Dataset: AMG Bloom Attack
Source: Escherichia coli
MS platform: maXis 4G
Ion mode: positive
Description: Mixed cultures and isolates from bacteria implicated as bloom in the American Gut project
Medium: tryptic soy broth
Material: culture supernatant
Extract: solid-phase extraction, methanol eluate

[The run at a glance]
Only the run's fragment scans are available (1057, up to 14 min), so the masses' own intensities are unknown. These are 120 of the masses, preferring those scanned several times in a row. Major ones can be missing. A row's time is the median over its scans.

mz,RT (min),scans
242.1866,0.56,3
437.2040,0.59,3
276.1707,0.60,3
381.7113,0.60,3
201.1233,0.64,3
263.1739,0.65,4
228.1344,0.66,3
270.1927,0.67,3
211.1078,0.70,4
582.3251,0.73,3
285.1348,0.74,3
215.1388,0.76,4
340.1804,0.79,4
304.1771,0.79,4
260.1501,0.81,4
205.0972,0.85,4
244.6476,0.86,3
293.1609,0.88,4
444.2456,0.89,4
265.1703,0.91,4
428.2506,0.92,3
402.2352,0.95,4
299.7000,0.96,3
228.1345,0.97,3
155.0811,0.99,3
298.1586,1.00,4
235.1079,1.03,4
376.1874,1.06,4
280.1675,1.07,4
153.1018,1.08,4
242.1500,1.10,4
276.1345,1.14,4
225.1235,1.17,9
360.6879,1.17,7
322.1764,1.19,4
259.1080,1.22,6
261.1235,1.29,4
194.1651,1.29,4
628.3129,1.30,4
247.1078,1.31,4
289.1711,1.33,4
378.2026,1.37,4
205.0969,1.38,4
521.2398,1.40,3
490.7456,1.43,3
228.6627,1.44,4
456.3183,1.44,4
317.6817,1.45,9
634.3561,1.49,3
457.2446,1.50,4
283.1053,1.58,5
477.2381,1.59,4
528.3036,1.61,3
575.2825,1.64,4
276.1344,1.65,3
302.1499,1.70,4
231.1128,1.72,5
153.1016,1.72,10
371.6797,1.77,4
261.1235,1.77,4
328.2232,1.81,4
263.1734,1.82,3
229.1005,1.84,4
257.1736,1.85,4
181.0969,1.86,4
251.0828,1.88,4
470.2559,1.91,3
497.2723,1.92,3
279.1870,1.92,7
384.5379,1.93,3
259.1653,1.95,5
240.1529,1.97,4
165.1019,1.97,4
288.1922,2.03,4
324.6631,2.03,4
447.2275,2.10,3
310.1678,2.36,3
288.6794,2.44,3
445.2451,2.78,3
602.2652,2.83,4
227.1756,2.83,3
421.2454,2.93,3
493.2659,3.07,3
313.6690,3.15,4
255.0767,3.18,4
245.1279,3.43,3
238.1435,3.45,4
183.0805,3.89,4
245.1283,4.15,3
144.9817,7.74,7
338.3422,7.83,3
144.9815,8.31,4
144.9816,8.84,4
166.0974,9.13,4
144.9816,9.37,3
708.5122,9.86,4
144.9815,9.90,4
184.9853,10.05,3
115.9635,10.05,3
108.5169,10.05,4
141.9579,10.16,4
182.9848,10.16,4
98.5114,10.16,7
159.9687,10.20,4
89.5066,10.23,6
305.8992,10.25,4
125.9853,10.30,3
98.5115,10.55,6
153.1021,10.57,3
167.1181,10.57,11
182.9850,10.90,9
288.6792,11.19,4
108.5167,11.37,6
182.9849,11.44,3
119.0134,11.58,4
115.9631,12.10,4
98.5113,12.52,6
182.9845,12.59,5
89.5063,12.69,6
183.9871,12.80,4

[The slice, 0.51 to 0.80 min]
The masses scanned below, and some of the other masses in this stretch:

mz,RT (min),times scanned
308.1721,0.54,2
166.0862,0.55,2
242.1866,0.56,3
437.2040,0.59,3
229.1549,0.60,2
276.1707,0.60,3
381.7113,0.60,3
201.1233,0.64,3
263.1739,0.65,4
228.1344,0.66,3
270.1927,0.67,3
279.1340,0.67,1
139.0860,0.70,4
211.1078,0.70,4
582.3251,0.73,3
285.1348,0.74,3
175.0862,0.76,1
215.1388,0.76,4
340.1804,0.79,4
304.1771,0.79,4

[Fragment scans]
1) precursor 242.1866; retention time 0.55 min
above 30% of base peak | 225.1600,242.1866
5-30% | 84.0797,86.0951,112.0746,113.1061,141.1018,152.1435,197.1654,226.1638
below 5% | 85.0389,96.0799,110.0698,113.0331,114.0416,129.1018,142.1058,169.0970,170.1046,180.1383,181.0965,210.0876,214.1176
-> Ion C12H24N3O2+, likely [M+H]+ of C12H23N3O2; structure open.
Fragment ions: m/z 242.1866 C12H24N3O2+ precursor | m/z 225.1600 C12H21N2O2+ (NH3 lost) | m/z 197.1654 C11H21N2O+ (CH3NO lost) | m/z 152.1435 C10H18N+ (C2H6N2O2 lost) | m/z 141.1018 C7H13N2O+ (C5H11NO lost) | m/z 129.1018 C6H13N2O+ (C6H11NO lost) | m/z 113.1061 C6H13N2+ (C6H11NO2 lost) | m/z 112.0746 C6H10NO+ (C6H14N2O lost) | m/z 86.0951 C5H12N+ (C7H12N2O2 lost) | m/z 85.0389 C3H5N2O+ (C9H19NO lost) | m/z 84.0797 C5H10N+ (C7H14N2O2 lost)
Candidates for C12H23N3O2 [M+H]+, with the chance of each: 3-(4-aminobutyl)-6-(2-methylpropyl)piperazine-2,5-dione, CC(C)CC1NC(=O)C(CCCCN)NC1=O (40%) | 3-(4-aminobutyl)-6-[(2S)-butan-2-yl]piperazine-2,5-dione, CCC(C)C1NC(=O)C(CCCCN)NC1=O (in silico) (10%) | none of these (50%)

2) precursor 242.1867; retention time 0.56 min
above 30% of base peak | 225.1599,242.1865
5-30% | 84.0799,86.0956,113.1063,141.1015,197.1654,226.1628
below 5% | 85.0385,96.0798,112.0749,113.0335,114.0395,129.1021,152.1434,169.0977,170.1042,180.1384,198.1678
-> Ion C12H24N3O2+, likely [M+H]+ of C12H23N3O2; structure open.
Fragment ions: m/z 242.1865 C12H24N3O2+ precursor | m/z 225.1599 C12H21N2O2+ (NH3 lost) | m/z 197.1654 C11H21N2O+ (CH3NO lost) | m/z 152.1434 C10H18N+ (C2H6N2O2 lost) | m/z 141.1015 C7H13N2O+ (C5H11NO lost) | m/z 113.1063 C6H13N2+ (C6H11NO2 lost) | m/z 112.0749 C6H10NO+ (C6H14N2O lost) | m/z 86.0956 C5H12N+ (C7H12N2O2 lost) | m/z 84.0799 C5H10N+ (C7H14N2O2 lost)
Candidates for C12H23N3O2 [M+H]+, with the chance of each: 3-(4-aminobutyl)-6-(2-methylpropyl)piperazine-2,5-dione, CC(C)CC1NC(=O)C(CCCCN)NC1=O (40%) | 3-(4-aminobutyl)-6-[(2S)-butan-2-yl]piperazine-2,5-dione, CCC(C)C1NC(=O)C(CCCCN)NC1=O (in silico) (10%) | none of these (50%)

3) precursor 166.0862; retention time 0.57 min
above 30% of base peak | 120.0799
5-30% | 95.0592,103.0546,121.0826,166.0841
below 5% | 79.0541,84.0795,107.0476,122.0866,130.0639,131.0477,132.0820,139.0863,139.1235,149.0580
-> Putatively Phenylalanine (C9H11NO2, [M+H]+): NC(Cc1ccccc1)C(=O)O No standard was run, so an isomer is possible. (Organic acids and derivatives > Carboxylic acids and derivatives).
Fragment ions: m/z 166.0841 C9H12NO2+ precursor | m/z 149.0580 C9H9O2+ (NH3 lost) | m/z 131.0477 C9H7O+ (H2O + NH3 lost) | m/z 120.0799 C8H10N+ (CH2O2 lost) | m/z 107.0476 C7H7O+ (C2H5NO lost) | m/z 103.0546 C8H7+ (CH5NO2 lost)

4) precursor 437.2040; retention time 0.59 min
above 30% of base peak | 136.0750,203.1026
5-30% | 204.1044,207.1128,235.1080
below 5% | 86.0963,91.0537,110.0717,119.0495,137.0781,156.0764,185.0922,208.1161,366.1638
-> Ion C20H29N4O7+, likely [M+H]+ of C20H28N4O7; structure open. Likely class: Polypeptides.
Fragment ions: m/z 235.1080 C12H15N2O3+ | m/z 207.1128 C11H15N2O2+ | m/z 203.1026 C8H15N2O4+ | m/z 136.0750 C8H10NO+
Candidates for C20H28N4O7 [M+H]+, with the chance of each: CC(N)C(=O)NC(Cc1ccc(O)cc1)C(=O)N1CCCC1C(=O)NC(CO)C(=O)O (in silico) (21%) | none of these (79%)

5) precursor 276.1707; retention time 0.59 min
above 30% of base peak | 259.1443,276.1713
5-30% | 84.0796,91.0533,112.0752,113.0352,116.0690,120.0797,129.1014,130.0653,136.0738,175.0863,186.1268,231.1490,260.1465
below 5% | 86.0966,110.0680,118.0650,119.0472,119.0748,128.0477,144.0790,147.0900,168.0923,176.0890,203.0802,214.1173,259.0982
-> Composition C15H22N3O2+; not identified further. Likely class: Carboxylic acids and derivatives.
Fragment ions: m/z 276.1713 C15H22N3O2+ precursor | m/z 259.1443 C15H19N2O2+ (NH3 lost) | m/z 231.1490 C14H19N2O+ (CH3NO lost) | m/z 186.1268 C13H16N+ (C2H6N2O2 lost) | m/z 175.0863 C10H11N2O+ (C5H11NO lost) | m/z 147.0900 C9H11N2+ (C6H11NO2 lost) | m/z 136.0738 C8H10NO+ (C7H12N2O lost) | m/z 130.0653 C9H8N+ (C6H14N2O2 lost) | m/z 129.1014 C6H13N2O+ (C9H9NO lost) | m/z 120.0797 C8H10N+ (C7H12N2O2 lost) | m/z 116.0690 C5H10NO2+ (C10H12N2 lost) | m/z 113.0352 C4H5N2O2+ (C11H17N lost) | m/z 112.0752 C6H10NO+ (C9H12N2O lost) | m/z 91.0533 C7H7+ (C8H15N3O2 lost) | m/z 84.0796 C5H10N+ (C10H12N2O2 lost)
Candidates for C15H21N3O2 [M+H]+, with the chance of each: 3-(4-aminobutyl)-6-benzylpiperazine-2,5-dione, NCCCCC1NC(=O)C(Cc2ccccc2)NC1=O (41%) | none of these (59%)

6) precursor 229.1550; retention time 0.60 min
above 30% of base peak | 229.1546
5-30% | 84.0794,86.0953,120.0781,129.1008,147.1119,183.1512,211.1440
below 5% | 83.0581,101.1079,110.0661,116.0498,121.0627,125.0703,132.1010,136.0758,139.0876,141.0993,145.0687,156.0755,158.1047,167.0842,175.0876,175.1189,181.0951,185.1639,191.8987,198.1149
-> Ion C11H21N2O3+, likely [M+H]+ of C11H20N2O3; structure open. Likely class: Carboxylic acids and derivatives.
Fragment ions: m/z 229.1546 C11H21N2O3+ precursor | m/z 211.1440 C11H19N2O2+ (H2O lost) | m/z 185.1639 C10H21N2O+ (CO2 lost) | m/z 181.0951 C9H13N2O2+ | m/z 147.1119 C6H15N2O2+ (C5H6O lost) | m/z 139.0876 C7H11N2O+ (C4H10O2 lost) | m/z 136.0758 C8H10NO+ | m/z 132.1010 C6H14NO2+ (C5H7NO lost) | m/z 129.1008 C6H13N2O+ (C5H8O2 lost) | m/z 125.0703 C6H9N2O+ (C5H12O2 lost) | m/z 116.0498 C8H6N+ | m/z 101.1079 C5H13N2+ (C6H8O3 lost) | m/z 86.0953 C5H12N+ (C6H9NO3 lost) | m/z 84.0794 C5H10N+ (C6H11NO3 lost)
Candidates for C11H20N2O3 [M+H]+, with the chance of each: CCC=CC(=O)NC(CCCCN)C(=O)O (in silico) (6%) | 6-amino-2-(cyclobutanecarbonylamino)hexanoic acid, NCCCCC(NC(=O)C1CCC1)C(=O)O (in silico) (4%) | none of these (90%)

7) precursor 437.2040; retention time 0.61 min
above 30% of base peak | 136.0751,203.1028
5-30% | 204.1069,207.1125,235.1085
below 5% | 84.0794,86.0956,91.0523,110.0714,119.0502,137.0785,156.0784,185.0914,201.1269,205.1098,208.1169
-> Ion C20H29N4O7+, likely [M+H]+ of C20H28N4O7; structure open. Likely class: Polypeptides.
Fragment ions: m/z 235.1085 C12H15N2O3+ | m/z 207.1125 C11H15N2O2+ | m/z 203.1028 C8H15N2O4+ | m/z 136.0751 C8H10NO+
Candidates for C20H28N4O7 [M+H]+, with the chance of each: CC(N)C(=O)NC(Cc1ccc(O)cc1)C(=O)N1CCCC1C(=O)NC(CO)C(=O)O (in silico) (21%) | none of these (79%)

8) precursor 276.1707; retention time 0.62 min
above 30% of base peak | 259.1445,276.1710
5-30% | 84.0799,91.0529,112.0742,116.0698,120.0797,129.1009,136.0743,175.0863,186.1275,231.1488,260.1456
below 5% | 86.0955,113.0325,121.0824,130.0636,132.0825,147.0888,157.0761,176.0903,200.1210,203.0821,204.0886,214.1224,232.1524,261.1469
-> Composition C15H22N3O2+; not identified further. Likely class: Carboxylic acids and derivatives.
Fragment ions: m/z 276.1710 C15H22N3O2+ precursor | m/z 259.1445 C15H19N2O2+ (NH3 lost) | m/z 231.1488 C14H19N2O+ (CH3NO lost) | m/z 186.1275 C13H16N+ (C2H6N2O2 lost) | m/z 175.0863 C10H11N2O+ (C5H11NO lost) | m/z 136.0743 C8H10NO+ (C7H12N2O lost) | m/z 129.1009 C6H13N2O+ (C9H9NO lost) | m/z 120.0797 C8H10N+ (C7H12N2O2 lost) | m/z 116.0698 C5H10NO2+ (C10H12N2 lost) | m/z 112.0742 C6H10NO+ (C9H12N2O lost) | m/z 91.0529 C7H7+ (C8H15N3O2 lost) | m/z 84.0799 C5H10N+ (C10H12N2O2 lost)
Candidates for C15H21N3O2 [M+H]+, with the chance of each: 3-(4-aminobutyl)-6-benzylpiperazine-2,5-dione, NCCCCC1NC(=O)C(Cc2ccccc2)NC1=O (41%) | none of these (59%)

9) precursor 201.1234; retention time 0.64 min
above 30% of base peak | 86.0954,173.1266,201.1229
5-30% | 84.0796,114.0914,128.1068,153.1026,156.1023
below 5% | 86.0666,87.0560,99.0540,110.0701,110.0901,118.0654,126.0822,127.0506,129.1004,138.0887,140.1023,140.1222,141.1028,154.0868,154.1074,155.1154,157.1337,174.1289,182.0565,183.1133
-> Ion C9H17N2O3+, likely [M+H]+ of C9H16N2O3; structure open. Likely class: Carboxylic acids and derivatives.
Fragment ions: m/z 201.1229 C9H17N2O3+ precursor | m/z 183.1133 C9H15N2O2+ (H2O lost) | m/z 173.1266 C8H17N2O2+ (CO lost) | m/z 156.1023 C8H14NO2+ (CH3NO lost) | m/z 154.0868 C8H12NO2+ (CH5NO lost) | m/z 153.1026 C8H13N2O+ (CH4O2 lost) | m/z 141.1028 C7H13N2O+ (C2H4O2 lost) | m/z 129.1004 C6H13N2O+ (C3H4O2 lost) | m/z 128.1068 C7H14NO+ (C2H3NO2 lost) | m/z 114.0914 C6H12NO+ (C3H5NO2 lost) | m/z 87.0560 C3H7N2O+ (C6H10O2 lost) | m/z 86.0954 C5H12N+ (C4H5NO3 lost) | m/z 84.0796 C5H10N+ (C4H7NO3 lost)

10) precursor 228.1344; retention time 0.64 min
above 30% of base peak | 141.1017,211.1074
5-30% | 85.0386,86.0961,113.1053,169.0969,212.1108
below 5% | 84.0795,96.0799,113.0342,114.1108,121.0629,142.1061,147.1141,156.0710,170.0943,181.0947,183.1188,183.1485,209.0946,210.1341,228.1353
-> Ion C10H18N3O3+, likely [M+H]+ of C10H17N3O3; structure open. Likely class: Carboxylic acids and derivatives.
Fragment ions: m/z 228.1353 C10H18N3O3+ precursor | m/z 211.1074 C10H15N2O3+ (NH3 lost) | m/z 169.0969 C8H13N2O2+ (C2H5NO lost) | m/z 141.1017 C7H13N2O+ (C3H5NO2 lost) | m/z 86.0961 C5H12N+ (C5H6N2O3 lost) | m/z 85.0386 C3H5N2O+ (C7H13NO2 lost)
Candidates for C10H17N3O3 [M+H]+, with the chance of each: Cordycedipeptide A, CCC(C)C1NC(=O)C(CC(N)=O)NC1=O (39%) | CC(C)CC1NC(=O)C(CC(N)=O)NC1=O (20%) | none of these (41%)

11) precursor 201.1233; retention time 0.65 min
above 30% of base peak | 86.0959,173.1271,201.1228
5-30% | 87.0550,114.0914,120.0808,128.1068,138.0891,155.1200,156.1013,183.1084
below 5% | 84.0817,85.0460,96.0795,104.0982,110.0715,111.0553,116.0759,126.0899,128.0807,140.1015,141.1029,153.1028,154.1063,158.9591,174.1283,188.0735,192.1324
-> Ion C9H17N2O3+, likely [M+H]+ of C9H16N2O3; structure open. Likely class: Carboxylic acids and derivatives.
Fragment ions: m/z 201.1228 C9H17N2O3+ precursor | m/z 173.1271 C8H17N2O2+ (CO lost) | m/z 156.1013 C8H14NO2+ (CH3NO lost) | m/z 153.1028 C8H13N2O+ (CH4O2 lost) | m/z 141.1029 C7H13N2O+ (C2H4O2 lost) | m/z 128.1068 C7H14NO+ (C2H3NO2 lost) | m/z 126.0899 C7H12NO+ (C2H5NO2 lost) | m/z 120.0808 C8H10N+ | m/z 114.0914 C6H12NO+ (C3H5NO2 lost) | m/z 87.0550 C3H7N2O+ (C6H10O2 lost) | m/z 86.0959 C5H12N+ (C4H5NO3 lost)

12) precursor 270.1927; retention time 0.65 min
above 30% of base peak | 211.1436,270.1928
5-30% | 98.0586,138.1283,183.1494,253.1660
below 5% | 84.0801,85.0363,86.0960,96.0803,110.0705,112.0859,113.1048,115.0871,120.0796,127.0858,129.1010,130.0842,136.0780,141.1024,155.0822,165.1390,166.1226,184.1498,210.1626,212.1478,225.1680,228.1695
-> Ion C12H24N5O2+, likely [M+H]+ of C12H23N5O2; structure open. Likely class: Carboxylic acids and derivatives.
Fragment ions: m/z 270.1928 C12H24N5O2+ precursor | m/z 253.1660 C12H21N4O2+ (NH3 lost) | m/z 211.1436 C11H19N2O2+ (CH5N3 lost) | m/z 183.1494 C10H19N2O+ (C2H5N3O lost) | m/z 166.1226 C10H16NO+ (C2H8N4O lost) | m/z 165.1390 C10H17N2+ (C2H7N3O2 lost) | m/z 141.1024 C7H13N2O+ (C5H11N3O lost) | m/z 138.1283 C9H16N+ (C3H8N4O2 lost) | m/z 120.0796 C8H10N+ (C4H14N4O2 lost) | m/z 115.0871 C5H11N2O+ (C7H13N3O lost) | m/z 86.0960 C5H12N+ (C7H12N4O2 lost) | m/z 84.0801 C5H10N+ (C7H14N4O2 lost)
Candidates for C12H23N5O2 [M+H]+, with the chance of each: cyclo(L-Leu-Arg), CC(C)CC1NC(=O)C(CCCNC(=N)N)NC1=O (44%) | CCC(C)C1NC(=O)C(CCCNC(=N)N)NC1=O (in silico) (7%) | none of these (49%)

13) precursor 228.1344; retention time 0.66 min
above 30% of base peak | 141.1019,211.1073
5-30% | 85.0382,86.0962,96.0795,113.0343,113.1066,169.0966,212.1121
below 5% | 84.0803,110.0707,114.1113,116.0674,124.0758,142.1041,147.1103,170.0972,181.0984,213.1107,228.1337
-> Ion C10H18N3O3+, likely [M+H]+ of C10H17N3O3; structure open. Likely class: Carboxylic acids and derivatives.
Fragment ions: m/z 228.1337 C10H18N3O3+ precursor | m/z 211.1073 C10H15N2O3+ (NH3 lost) | m/z 169.0966 C8H13N2O2+ (C2H5NO lost) | m/z 141.1019 C7H13N2O+ (C3H5NO2 lost) | m/z 113.1066 C6H13N2+ (C4H5NO3 lost) | m/z 113.0343 C4H5N2O2+ (C6H13NO lost) | m/z 96.0795 C6H10N+ (C4H8N2O3 lost) | m/z 86.0962 C5H12N+ (C5H6N2O3 lost) | m/z 85.0382 C3H5N2O+ (C7H13NO2 lost)
Candidates for C10H17N3O3 [M+H]+, with the chance of each: Cordycedipeptide A, CCC(C)C1NC(=O)C(CC(N)=O)NC1=O (39%) | CC(C)CC1NC(=O)C(CC(N)=O)NC1=O (20%) | none of these (41%)

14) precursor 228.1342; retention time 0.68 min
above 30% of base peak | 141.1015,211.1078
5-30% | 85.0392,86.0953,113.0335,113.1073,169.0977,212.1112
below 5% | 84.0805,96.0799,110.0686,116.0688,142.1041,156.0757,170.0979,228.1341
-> Ion C10H18N3O3+, likely [M+H]+ of C10H17N3O3; structure open. Likely class: Carboxylic acids and derivatives.
Fragment ions: m/z 228.1341 C10H18N3O3+ precursor | m/z 211.1078 C10H15N2O3+ (NH3 lost) | m/z 169.0977 C8H13N2O2+ (C2H5NO lost) | m/z 141.1015 C7H13N2O+ (C3H5NO2 lost) | m/z 113.1073 C6H13N2+ (C4H5NO3 lost) | m/z 113.0335 C4H5N2O2+ (C6H13NO lost) | m/z 86.0953 C5H12N+ (C5H6N2O3 lost) | m/z 85.0392 C3H5N2O+ (C7H13NO2 lost)
Candidates for C10H17N3O3 [M+H]+, with the chance of each: Cordycedipeptide A, CCC(C)C1NC(=O)C(CC(N)=O)NC1=O (39%) | CC(C)CC1NC(=O)C(CC(N)=O)NC1=O (20%) | none of these (41%)

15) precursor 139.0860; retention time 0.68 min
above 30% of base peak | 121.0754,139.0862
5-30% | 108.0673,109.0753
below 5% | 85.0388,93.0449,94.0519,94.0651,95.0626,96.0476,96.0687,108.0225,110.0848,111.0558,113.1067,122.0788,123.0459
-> Ion C7H11N2O+, likely [M+H]+ of C7H10N2O; structure open.
Fragment ions: m/z 139.0862 C7H11N2O+ precursor | m/z 121.0754 C7H9N2+ (H2O lost) | m/z 109.0753 C6H9N2+ (CH2O lost)
Candidates for C7H10N2O [M+H]+, with the chance of each: 2-(3-methylpyrazin-2-yl)ethanol, Cc1nccnc1CCO (23%) | 2-(6-methylpyrazin-2-yl)ethanol, Cc1cncc(CCO)n1 (21%) | 2-(5-methylpyrazin-2-yl)ethanol, Cc1cnc(CCO)cn1 (5%) | 3-(2-methyl-1H-imidazol-5-yl)prop-2-en-1-ol, Cc1ncc(C=CCO)[nH]1 (3%) | none of these (48%)

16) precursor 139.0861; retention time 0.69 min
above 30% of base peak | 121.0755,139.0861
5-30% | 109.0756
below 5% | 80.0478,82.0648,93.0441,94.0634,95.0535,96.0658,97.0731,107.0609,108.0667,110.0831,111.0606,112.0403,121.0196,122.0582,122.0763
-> Ion C7H11N2O+, likely [M+H]+ of C7H10N2O; structure open.
Fragment ions: m/z 139.0861 C7H11N2O+ precursor | m/z 121.0755 C7H9N2+ (H2O lost) | m/z 109.0756 C6H9N2+ (CH2O lost)
Candidates for C7H10N2O [M+H]+, with the chance of each: 2-(3-methylpyrazin-2-yl)ethanol, Cc1nccnc1CCO (23%) | 2-(6-methylpyrazin-2-yl)ethanol, Cc1cncc(CCO)n1 (21%) | 2-(5-methylpyrazin-2-yl)ethanol, Cc1cnc(CCO)cn1 (5%) | 3-(2-methyl-1H-imidazol-5-yl)prop-2-en-1-ol, Cc1ncc(C=CCO)[nH]1 (3%) | none of these (48%)

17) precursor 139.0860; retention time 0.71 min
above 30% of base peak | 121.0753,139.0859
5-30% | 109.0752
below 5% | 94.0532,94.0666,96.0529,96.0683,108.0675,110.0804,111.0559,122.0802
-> Ion C7H11N2O+, likely [M+H]+ of C7H10N2O; structure open.
Fragment ions: m/z 139.0859 C7H11N2O+ precursor | m/z 121.0753 C7H9N2+ (H2O lost) | m/z 109.0752 C6H9N2+ (CH2O lost)
Candidates for C7H10N2O [M+H]+, with the chance of each: 2-(3-methylpyrazin-2-yl)ethanol, Cc1nccnc1CCO (24%) | 2-(6-methylpyrazin-2-yl)ethanol, Cc1cncc(CCO)n1 (21%) | 2-(5-methylpyrazin-2-yl)ethanol, Cc1cnc(CCO)cn1 (5%) | 3-(2-methyl-1H-imidazol-5-yl)prop-2-en-1-ol, Cc1ncc(C=CCO)[nH]1 (3%) | none of these (47%)

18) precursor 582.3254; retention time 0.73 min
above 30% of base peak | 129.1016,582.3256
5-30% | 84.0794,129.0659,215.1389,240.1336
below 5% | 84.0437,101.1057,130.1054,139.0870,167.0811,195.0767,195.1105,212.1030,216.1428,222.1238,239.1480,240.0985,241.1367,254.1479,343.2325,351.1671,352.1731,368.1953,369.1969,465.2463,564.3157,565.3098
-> Ion C26H44N7O8+, likely [M+H]+ of C26H43N7O8; structure open. Likely class: Polypeptides.
Fragment ions: m/z 582.3256 C26H44N7O8+ precursor | m/z 368.1953 C16H26N5O5+ | m/z 351.1671 C16H23N4O5+ | m/z 240.1336 C11H18N3O3+ | m/z 215.1389 C10H19N2O3+ | m/z 129.1016 C6H13N2O+ | m/z 129.0659 C5H9N2O2+ | m/z 84.0794 C5H10N+ | m/z 84.0437 C4H6NO+

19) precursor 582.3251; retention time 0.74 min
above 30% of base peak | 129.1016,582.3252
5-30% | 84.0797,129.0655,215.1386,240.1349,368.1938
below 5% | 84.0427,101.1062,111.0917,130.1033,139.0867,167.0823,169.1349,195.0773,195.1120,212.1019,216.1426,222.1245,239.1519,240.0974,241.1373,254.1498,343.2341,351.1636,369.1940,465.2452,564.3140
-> Ion C26H44N7O8+, likely [M+H]+ of C26H43N7O8; structure open. Likely class: Polypeptides.
Fragment ions: m/z 582.3252 C26H44N7O8+ precursor | m/z 368.1938 C16H26N5O5+ | m/z 240.1349 C11H18N3O3+ | m/z 215.1386 C10H19N2O3+ | m/z 129.1016 C6H13N2O+ | m/z 129.0655 C5H9N2O2+ | m/z 84.0797 C5H10N+

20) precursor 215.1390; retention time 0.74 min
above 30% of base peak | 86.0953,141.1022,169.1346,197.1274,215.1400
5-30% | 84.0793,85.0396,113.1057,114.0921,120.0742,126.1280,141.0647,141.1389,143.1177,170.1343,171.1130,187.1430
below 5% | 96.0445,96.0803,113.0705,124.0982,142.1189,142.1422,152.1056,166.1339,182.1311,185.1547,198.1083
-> Composition C10H19N2O3+; not identified further.
Fragment ions: m/z 215.1400 C10H19N2O3+ precursor | m/z 197.1274 C10H17N2O2+ (H2O lost) | m/z 187.1430 C9H19N2O2+ (CO lost) | m/z 171.1130 C8H15N2O2+ (C2H4O lost) | m/z 169.1346 C9H17N2O+ (CH2O2 lost) | m/z 152.1056 C9H14NO+ (CH5NO2 lost) | m/z 143.1177 C7H15N2O+ (C3H4O2 lost) | m/z 141.1389 C8H17N2+ (C2H2O3 lost) | m/z 141.1022 C7H13N2O+ (C3H6O2 lost) | m/z 141.0647 C6H9N2O2+ (C4H10O lost) | m/z 126.1280 C8H16N+ (C2H3NO3 lost) | m/z 114.0921 C6H12NO+ (C4H7NO2 lost) | m/z 113.1057 C6H13N2+ (C4H6O3 lost) | m/z 113.0705 C5H9N2O+ (C5H10O2 lost) | m/z 96.0445 C5H6NO+ (C5H13NO2 lost) | m/z 86.0953 C5H12N+ (C5H7NO3 lost) | m/z 85.0396 C3H5N2O+ (C7H14O2 lost) | m/z 84.0793 C5H10N+ (C5H9NO3 lost)

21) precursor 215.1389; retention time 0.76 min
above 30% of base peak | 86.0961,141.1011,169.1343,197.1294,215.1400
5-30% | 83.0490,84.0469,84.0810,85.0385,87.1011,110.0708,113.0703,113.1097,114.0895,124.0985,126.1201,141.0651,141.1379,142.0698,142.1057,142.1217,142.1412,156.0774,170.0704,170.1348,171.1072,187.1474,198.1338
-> Composition C10H19N2O3+; not identified further.
Fragment ions: m/z 215.1400 C10H19N2O3+ precursor | m/z 197.1294 C10H17N2O2+ (H2O lost) | m/z 169.1343 C9H17N2O+ (CH2O2 lost) | m/z 142.1217 C8H16NO+ (C2H3NO2 lost) | m/z 141.1379 C8H17N2+ (C2H2O3 lost) | m/z 141.1011 C7H13N2O+ (C3H6O2 lost) | m/z 141.0651 C6H9N2O2+ (C4H10O lost) | m/z 114.0895 C6H12NO+ (C4H7NO2 lost) | m/z 113.0703 C5H9N2O+ (C5H10O2 lost) | m/z 86.0961 C5H12N+ (C5H7NO3 lost) | m/z 85.0385 C3H5N2O+ (C7H14O2 lost) | m/z 84.0810 C5H10N+ (C5H9NO3 lost) | m/z 83.0490 C5H7O+ (C5H12N2O2 lost)

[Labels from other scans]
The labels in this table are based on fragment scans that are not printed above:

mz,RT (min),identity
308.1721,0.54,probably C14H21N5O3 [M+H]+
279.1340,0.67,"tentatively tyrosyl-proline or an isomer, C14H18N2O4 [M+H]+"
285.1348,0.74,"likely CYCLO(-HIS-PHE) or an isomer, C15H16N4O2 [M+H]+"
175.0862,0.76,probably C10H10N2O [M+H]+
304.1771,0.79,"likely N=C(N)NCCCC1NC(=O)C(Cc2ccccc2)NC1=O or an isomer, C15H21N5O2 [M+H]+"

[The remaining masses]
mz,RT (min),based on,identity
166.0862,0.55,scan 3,"putatively Phenylalanine, C9H11NO2 [M+H]+"
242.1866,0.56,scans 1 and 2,probably C12H23N3O2 [M+H]+
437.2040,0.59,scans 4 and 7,probably C20H28N4O7 [M+H]+
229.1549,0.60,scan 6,probably C11H20N2O3 [M+H]+
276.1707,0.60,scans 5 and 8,C15H22N3O2+
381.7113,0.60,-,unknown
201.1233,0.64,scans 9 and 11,probably C9H16N2O3 [M+H]+
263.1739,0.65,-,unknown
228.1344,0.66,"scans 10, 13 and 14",probably C10H17N3O3 [M+H]+
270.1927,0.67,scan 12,probably C12H23N5O2 [M+H]+
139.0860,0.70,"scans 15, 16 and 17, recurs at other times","probably C7H10N2O [M+H]+ (perhaps background, or a peak's tail)"
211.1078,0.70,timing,probably [M+H-NH3]+ of the molecule that gives 228.1344 (C10H17N3O3)
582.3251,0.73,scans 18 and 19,probably C26H43N7O8 [M+H]+
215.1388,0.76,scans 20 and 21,C10H19N2O3+
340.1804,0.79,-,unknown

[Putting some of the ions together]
- At 0.66 min, 2 masses probably come from one molecule, C10H17N3O3: 228.1344 [M+H]+ and 211.1078 [M+H-NH3]+.